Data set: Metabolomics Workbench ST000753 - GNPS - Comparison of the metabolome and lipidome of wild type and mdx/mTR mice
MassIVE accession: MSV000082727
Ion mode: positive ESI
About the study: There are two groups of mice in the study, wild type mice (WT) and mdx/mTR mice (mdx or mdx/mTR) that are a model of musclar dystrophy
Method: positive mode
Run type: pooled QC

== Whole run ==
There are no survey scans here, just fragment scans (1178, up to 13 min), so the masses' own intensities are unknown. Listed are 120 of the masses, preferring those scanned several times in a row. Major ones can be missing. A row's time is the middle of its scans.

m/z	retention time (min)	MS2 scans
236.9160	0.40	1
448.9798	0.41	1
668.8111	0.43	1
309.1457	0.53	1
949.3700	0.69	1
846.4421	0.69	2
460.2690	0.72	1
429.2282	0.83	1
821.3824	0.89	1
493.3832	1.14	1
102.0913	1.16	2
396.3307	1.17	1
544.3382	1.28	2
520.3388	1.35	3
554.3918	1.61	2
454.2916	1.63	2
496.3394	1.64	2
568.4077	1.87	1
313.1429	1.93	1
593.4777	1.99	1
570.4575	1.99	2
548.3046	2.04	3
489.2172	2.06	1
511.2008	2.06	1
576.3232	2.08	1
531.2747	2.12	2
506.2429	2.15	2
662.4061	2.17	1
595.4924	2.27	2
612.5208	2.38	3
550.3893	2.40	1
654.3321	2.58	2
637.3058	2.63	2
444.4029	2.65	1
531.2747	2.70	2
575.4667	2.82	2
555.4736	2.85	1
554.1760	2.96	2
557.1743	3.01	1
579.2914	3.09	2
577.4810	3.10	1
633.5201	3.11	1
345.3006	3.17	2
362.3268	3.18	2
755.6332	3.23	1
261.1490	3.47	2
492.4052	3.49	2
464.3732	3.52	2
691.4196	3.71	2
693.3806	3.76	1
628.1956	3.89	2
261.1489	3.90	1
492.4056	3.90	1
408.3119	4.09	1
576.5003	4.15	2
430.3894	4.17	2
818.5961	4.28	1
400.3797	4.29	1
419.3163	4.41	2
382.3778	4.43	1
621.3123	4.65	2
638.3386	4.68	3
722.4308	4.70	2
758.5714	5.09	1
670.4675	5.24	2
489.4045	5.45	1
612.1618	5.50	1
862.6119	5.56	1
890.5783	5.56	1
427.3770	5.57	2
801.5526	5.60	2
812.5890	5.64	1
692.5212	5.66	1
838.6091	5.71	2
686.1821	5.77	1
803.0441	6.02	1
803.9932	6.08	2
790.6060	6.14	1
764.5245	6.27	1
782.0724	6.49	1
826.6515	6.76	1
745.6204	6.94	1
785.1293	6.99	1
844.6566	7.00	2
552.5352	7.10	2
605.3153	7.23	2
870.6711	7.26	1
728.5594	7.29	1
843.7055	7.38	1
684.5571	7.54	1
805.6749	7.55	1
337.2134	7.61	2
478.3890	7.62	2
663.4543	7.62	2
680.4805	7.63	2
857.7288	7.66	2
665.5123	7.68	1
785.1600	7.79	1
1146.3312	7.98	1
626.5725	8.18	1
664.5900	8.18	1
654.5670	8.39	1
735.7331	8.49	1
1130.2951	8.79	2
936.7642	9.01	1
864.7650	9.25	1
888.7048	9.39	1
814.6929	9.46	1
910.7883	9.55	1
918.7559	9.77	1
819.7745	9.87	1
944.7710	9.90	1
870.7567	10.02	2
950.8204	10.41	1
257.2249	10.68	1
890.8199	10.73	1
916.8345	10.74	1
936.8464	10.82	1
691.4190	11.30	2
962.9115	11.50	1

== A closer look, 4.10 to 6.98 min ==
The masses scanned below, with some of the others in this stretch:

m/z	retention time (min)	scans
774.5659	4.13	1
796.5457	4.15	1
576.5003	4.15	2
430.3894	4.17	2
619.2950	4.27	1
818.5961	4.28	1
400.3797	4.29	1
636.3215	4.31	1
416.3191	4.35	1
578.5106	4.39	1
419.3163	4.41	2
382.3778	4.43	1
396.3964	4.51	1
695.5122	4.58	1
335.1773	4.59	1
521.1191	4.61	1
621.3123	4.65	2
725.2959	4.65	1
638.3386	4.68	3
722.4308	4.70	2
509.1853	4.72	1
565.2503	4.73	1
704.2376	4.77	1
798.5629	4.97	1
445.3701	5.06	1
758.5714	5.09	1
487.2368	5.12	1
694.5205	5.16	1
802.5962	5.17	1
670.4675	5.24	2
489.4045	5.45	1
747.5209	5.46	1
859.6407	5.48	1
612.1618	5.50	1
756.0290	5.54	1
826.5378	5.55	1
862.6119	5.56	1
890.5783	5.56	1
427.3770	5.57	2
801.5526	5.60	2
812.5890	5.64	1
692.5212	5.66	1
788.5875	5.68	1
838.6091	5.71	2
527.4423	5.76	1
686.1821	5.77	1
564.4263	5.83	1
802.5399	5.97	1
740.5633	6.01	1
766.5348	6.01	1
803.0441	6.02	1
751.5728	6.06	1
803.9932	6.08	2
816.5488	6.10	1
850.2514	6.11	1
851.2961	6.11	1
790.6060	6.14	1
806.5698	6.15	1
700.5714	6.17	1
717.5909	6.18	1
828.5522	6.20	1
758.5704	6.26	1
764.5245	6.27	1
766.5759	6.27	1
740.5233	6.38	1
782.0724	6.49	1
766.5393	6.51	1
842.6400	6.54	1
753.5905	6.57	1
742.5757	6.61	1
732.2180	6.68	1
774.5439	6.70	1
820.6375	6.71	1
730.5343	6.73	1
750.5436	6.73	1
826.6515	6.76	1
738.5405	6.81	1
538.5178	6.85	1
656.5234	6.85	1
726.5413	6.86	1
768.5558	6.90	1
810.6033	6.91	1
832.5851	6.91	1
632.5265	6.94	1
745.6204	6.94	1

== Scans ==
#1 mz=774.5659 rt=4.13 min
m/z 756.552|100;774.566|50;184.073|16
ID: Likely the lipid PC 34:2;O (C42H80NO9P, [M+H]+). (p = 0.75).
Peak assignments: 774.566 C42H81NO9P+ precursor; 756.552 C42H79NO8P+; 184.073 C5H15NO4P+

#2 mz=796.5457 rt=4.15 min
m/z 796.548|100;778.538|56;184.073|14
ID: Comes out with scan 1, and the two masses fit one molecule, C42H80NO9P, as [M+H]+ there and [M+Na]+ here. A weak lead: PC 34:2;O, C42H80NO9P, [M+Na]+. Another ion of the same compound would help confirm this. (p = 0.70).
Peak assignments: 796.548 C42H80NNaO9P+ precursor; 778.538 C42H78NNaO8P+

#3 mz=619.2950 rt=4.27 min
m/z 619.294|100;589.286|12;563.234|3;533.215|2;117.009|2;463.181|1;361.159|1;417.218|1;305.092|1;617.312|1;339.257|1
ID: Losses from the precursor: CH2O to 589.286, C4H8 to 563.234.

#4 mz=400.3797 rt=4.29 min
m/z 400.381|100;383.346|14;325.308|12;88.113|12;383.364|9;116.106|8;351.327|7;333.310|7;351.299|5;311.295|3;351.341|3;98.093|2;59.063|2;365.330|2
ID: By mass alone: 88.113 C5H14N+.

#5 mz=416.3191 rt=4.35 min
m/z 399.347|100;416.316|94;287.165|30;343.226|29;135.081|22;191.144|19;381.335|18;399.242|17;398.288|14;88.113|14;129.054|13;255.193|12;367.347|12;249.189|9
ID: Best ion formula, uncertain: C26H42NO3+.

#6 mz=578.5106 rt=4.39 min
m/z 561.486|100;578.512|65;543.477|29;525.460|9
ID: Likely formula C36H64O4 ([M+NH4]+, ion C36H68NO4+). (p = 0.87).
Peak assignments: 578.512 C36H68NO4+ precursor; 561.486 C36H65O4+; 543.477 C36H63O3+

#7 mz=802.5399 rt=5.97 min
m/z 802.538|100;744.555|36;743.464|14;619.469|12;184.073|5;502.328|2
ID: Best ion formula, uncertain: C46H77NO8P+.

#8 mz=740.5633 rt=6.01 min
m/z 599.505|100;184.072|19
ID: Tentative formulas, best first: C42H79NO7P+ 0.14; C49H74NO4+ 0.11.

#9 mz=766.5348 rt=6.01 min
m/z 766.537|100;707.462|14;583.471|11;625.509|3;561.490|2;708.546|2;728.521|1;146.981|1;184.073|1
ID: Composition C41H78NNaO8P+; not identified further. (p = 0.98).
Peak assignments: 766.537 C41H78NNaO8P+ precursor; 707.462 C38H69NaO8P+; 146.981 C2H5NaO4P+

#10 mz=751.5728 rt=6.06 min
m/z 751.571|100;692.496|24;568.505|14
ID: Lipid SM 36:2;O2 (C41H81N2O6P, [M+Na]+); chains and positions are not fixed. (p = 0.96).
Peak assignments: 751.571 C41H81N2NaO6P+ precursor; 692.496 C38H72NNaO6P+

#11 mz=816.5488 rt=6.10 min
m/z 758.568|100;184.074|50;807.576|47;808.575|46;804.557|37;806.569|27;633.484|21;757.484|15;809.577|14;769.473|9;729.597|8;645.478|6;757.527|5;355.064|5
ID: Best ion formula, uncertain: C45H80NNaO8P+.

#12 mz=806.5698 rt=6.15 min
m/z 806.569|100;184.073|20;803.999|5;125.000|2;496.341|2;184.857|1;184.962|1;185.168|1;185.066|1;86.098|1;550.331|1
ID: Fragments are those of a phosphatidylcholine. Mass fits PC 38:6, C46H80NO8P, as [M+H]+.
Peak assignments: 806.569 C46H81NO8P+ precursor; 550.331 C30H49NO6P+; 184.073 C5H15NO4P+; 125.000 C2H6O4P+

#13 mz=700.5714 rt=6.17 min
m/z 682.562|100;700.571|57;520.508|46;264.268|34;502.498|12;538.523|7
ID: [M+H]+ of HexCer 18:1;O2/16:0, C40H77NO8 (rule-based lipid annotation).
Peak assignments: 700.571 C40H78NO8+ precursor; 682.562 C40H76NO7+; 520.508 C34H66NO2+; 502.498 C34H64NO+; 264.268 C18H34N+

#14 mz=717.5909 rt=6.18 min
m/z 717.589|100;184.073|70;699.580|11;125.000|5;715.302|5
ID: [M+H]+ of SM 35:1;O2, C40H81N2O6P (rule-based lipid annotation).
Peak assignments: 717.589 C40H82N2O6P+ precursor; 699.580 C40H80N2O5P+; 184.073 C5H15NO4P+; 125.000 C2H6O4P+

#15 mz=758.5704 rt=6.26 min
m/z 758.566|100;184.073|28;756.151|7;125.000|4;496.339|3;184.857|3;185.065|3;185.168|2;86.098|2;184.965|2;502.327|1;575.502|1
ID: Lipid: PC 34:2 (C42H80NO8P, [M+H]+).
Peak assignments: 758.566 C42H81NO8P+ precursor; 575.502 C37H67O4+; 502.327 C26H49NO6P+; 496.339 C24H51NO7P+; 184.073 C5H15NO4P+; 125.000 C2H6O4P+

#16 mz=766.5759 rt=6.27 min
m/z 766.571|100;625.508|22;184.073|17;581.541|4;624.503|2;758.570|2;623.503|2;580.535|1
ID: [M+H]+ of PC O-36:5, C44H80NO7P (rule-based lipid annotation).
Peak assignments: 766.571 C44H81NO7P+ precursor; 184.073 C5H15NO4P+

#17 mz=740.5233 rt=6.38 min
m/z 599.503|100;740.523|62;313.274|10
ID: Composition C41H75NO8P+; not identified further. (p = 1.00). Class: Glycerophospholipids.
Peak assignments: 740.523 C41H75NO8P+ precursor; 599.503 C39H67O4+; 313.274 C19H37O3+

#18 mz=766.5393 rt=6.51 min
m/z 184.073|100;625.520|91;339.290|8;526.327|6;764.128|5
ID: Composition C43H77NO8P+; not identified further. (p = 1.00).
Peak assignments: 625.520 C41H69O4+; 526.327 C28H49NO6P+; 339.290 C21H39O3+; 184.073 C5H15NO4P+

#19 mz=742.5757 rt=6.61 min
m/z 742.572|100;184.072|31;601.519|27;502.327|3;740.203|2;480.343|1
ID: [M+H]+ of PC O-34:3, C42H80NO7P (rule-based lipid annotation).
Peak assignments: 742.572 C42H81NO7P+ precursor; 601.519 C39H69O4+; 502.327 C26H49NO6P+; 480.343 C24H51NO6P+; 184.072 C5H15NO4P+

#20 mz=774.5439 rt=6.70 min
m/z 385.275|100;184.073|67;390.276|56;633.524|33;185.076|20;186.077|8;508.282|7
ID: Composition C45H77NO7P+; not identified further. (p = 1.00).
Peak assignments: 633.524 C43H69O3+; 508.282 C27H43NO6P+; 385.275 C25H37O3+; 184.073 C5H15NO4P+

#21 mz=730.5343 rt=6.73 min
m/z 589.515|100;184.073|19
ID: Composition C40H77NO8P+; not identified further. (p = 0.98).
Peak assignments: 589.515 C38H69O4+; 184.073 C5H15NO4P+

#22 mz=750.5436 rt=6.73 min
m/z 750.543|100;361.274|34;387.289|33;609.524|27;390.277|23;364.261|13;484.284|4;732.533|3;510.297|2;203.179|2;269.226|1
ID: Likely formula C43H76NO7P ([M+H]+, ion C43H77NO7P+). (p = 0.98).
Peak assignments: 750.543 C43H77NO7P+ precursor; 732.533 C43H75NO6P+; 609.524 C41H69O3+; 510.297 C27H45NO6P+; 484.284 C25H43NO6P+; 387.289 C25H39O3+; 361.274 C23H37O3+; 269.226 C20H29+; 203.179 C15H23+

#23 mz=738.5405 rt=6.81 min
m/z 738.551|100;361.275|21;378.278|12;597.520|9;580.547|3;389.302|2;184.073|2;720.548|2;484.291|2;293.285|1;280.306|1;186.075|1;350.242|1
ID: Composition C42H77NO7P+; not identified further. (p = 1.00). Class: Glycerophospholipids.
Peak assignments: 738.551 C42H77NO7P+ precursor; 597.520 C40H69O3+; 580.547 C40H70NO+; 361.275 C23H37O3+; 293.285 C20H37O+; 186.075 C8H12NO4+; 184.073 C5H15NO4P+

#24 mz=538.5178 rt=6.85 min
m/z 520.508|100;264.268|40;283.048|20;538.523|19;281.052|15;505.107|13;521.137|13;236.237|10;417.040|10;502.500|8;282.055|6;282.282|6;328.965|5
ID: A weak lead: Cer 34:1;O2, C34H67NO3, [M+H]+. This scan alone may not settle the call. (p = 0.62).
Peak assignments: 538.523 C34H68NO3+ precursor; 520.508 C34H66NO2+; 502.500 C34H64NO+; 264.268 C18H34N+; 236.237 C16H30N+

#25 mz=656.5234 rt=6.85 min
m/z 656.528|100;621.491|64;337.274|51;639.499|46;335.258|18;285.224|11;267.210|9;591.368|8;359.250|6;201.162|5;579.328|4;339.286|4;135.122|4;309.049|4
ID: Likely formula C41H66O5 ([M+NH4]+, ion C41H70NO5+). (p = 0.95). Class: Glycerolipids.
Peak assignments: 656.528 C41H70NO5+ precursor; 639.499 C41H67O5+; 621.491 C41H65O4+; 337.274 C21H37O3+; 335.258 C21H35O3+; 267.210 C20H27+

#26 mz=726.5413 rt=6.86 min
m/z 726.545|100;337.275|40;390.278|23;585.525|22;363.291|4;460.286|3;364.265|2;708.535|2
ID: Lipid PE O-36:4 (C41H76NO7P, [M+H]+); chains and positions are not fixed. (p = 0.99).
Peak assignments: 726.545 C41H77NO7P+ precursor; 708.535 C41H75NO6P+; 585.525 C39H69O3+; 364.265 C25H34NO+

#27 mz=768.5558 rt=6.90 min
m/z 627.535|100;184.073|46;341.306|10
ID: Composition C43H79NO8P+; not identified further. (p = 0.99).
Peak assignments: 627.535 C41H71O4+; 341.306 C21H41O3+; 184.073 C5H15NO4P+

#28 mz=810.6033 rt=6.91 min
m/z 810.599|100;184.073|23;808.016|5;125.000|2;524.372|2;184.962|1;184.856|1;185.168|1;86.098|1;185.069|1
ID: Fragments are those of a phosphatidylcholine. Mass fits PC 38:4, C46H84NO8P, as [M+H]+.
Peak assignments: 810.599 C46H85NO8P+ precursor; 524.372 C26H55NO7P+; 184.073 C5H15NO4P+; 125.000 C2H6O4P+

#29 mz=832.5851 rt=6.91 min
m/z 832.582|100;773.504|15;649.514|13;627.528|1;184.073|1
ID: Appears at about the same time as scan 28, and together they fit one molecule, C46H84NO8P, as [M+H]+ there and [M+Na]+ here. So this ion is probably C46H84NNaO8P+.
Peak assignments: 832.582 C46H84NNaO8P+ precursor; 773.504 C43H75NaO8P+

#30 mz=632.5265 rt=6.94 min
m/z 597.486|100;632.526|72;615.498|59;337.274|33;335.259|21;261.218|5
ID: Lipid: DG 18:2_18:3 (C39H66O5, [M+NH4]+).
Peak assignments: 632.526 C39H70NO5+ precursor; 615.498 C39H67O5+; 597.486 C39H65O4+; 337.274 C21H37O3+; 335.259 C21H35O3+

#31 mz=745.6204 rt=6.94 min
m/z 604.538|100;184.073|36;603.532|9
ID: Composition C42H86N2O6P+; not identified further.

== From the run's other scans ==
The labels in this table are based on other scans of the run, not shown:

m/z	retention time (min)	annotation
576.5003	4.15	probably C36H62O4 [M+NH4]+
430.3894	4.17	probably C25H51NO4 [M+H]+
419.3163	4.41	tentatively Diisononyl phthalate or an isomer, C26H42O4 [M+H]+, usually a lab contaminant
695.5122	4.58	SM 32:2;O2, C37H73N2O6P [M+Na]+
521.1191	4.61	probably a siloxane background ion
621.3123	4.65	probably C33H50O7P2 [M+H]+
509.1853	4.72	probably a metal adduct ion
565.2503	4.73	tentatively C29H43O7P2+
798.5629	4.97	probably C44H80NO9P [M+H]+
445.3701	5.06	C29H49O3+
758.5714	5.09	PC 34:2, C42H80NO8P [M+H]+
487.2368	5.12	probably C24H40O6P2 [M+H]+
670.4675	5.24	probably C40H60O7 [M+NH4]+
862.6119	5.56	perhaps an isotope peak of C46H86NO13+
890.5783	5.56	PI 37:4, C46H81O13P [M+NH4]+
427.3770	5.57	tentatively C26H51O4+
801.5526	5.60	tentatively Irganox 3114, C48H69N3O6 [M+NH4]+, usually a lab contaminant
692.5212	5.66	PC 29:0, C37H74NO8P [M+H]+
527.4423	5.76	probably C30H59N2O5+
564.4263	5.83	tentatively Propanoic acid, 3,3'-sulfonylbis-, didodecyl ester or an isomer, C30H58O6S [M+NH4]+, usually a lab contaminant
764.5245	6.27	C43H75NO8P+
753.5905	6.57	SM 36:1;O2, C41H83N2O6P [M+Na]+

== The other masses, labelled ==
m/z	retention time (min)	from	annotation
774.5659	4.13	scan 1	likely PC 34:2;O, C42H80NO9P [M+H]+
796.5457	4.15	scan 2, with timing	probably [M+Na]+ of the molecule that gives 774.5659 (likely PC 34:2;O)
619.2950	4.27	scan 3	no label
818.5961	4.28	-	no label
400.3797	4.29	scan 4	no label
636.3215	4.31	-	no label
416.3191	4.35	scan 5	tentatively C26H42NO3+
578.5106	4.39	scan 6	probably C36H64O4 [M+NH4]+
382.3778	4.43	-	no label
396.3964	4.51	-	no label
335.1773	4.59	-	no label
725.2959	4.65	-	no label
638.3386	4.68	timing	probably [M+NH4]+ of the molecule that gives 621.3123 (C33H50O7P2)
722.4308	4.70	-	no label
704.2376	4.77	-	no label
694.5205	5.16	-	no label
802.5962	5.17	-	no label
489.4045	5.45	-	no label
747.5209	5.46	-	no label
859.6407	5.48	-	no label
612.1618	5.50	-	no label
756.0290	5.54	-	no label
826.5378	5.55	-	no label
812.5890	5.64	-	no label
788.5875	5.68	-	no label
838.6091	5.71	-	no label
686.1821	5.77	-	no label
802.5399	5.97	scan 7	tentatively C46H77NO8P+
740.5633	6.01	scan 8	no label
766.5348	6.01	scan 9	C41H78NNaO8P+
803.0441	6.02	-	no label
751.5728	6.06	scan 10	SM 36:2;O2, C41H81N2O6P [M+Na]+
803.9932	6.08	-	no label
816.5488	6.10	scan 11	tentatively C45H80NNaO8P+
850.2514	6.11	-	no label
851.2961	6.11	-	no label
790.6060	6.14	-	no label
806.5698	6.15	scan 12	PC 38:6, C46H80NO8P [M+H]+
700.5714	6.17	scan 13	HexCer 18:1;O2/16:0, C40H77NO8 [M+H]+
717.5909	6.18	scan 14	SM 35:1;O2, C40H81N2O6P [M+H]+
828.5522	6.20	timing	probably [M+Na]+ of the molecule that gives 806.5698 (PC 38:6)
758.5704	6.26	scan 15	PC 34:2, C42H80NO8P [M+H]+
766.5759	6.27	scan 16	PC O-36:5, C44H80NO7P [M+H]+
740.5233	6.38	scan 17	C41H75NO8P+
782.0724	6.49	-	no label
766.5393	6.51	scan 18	C43H77NO8P+
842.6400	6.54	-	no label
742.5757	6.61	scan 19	PC O-34:3, C42H80NO7P [M+H]+
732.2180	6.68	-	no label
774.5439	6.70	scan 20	C45H77NO7P+
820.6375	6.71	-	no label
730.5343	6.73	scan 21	C40H77NO8P+
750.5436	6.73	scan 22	probably C43H76NO7P [M+H]+
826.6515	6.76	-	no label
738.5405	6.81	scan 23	C42H77NO7P+
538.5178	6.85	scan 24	tentatively Cer 34:1;O2, C34H67NO3 [M+H]+
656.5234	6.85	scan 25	probably C41H66O5 [M+NH4]+
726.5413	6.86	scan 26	PE O-36:4, C41H76NO7P [M+H]+
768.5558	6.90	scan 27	C43H79NO8P+
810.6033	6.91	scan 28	PC 38:4, C46H84NO8P [M+H]+
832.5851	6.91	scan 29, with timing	probably [M+Na]+ of the molecule that gives 810.6033 (PC 38:4)
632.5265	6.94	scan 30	DG 18:2_18:3, C39H66O5 [M+NH4]+
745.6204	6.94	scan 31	probably C42H86N2O6P+

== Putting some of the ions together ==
- At 4.13 min, 2 masses probably come from one molecule, likely PC 34:2;O (C42H80NO9P): 774.5659 [M+H]+ and 796.5457 [M+Na]+.
- At 4.65 min, 2 masses probably come from one molecule, C33H50O7P2: 621.3123 [M+H]+ and 638.3386 [M+NH4]+.
- At 6.15 min, 2 masses probably come from one molecule, PC 38:6 (C46H80NO8P): 806.5698 [M+H]+ and 828.5522 [M+Na]+.
- At 6.91 min, 2 masses probably come from one molecule, PC 38:4 (C46H84NO8P): 810.6033 [M+H]+ and 832.5851 [M+Na]+.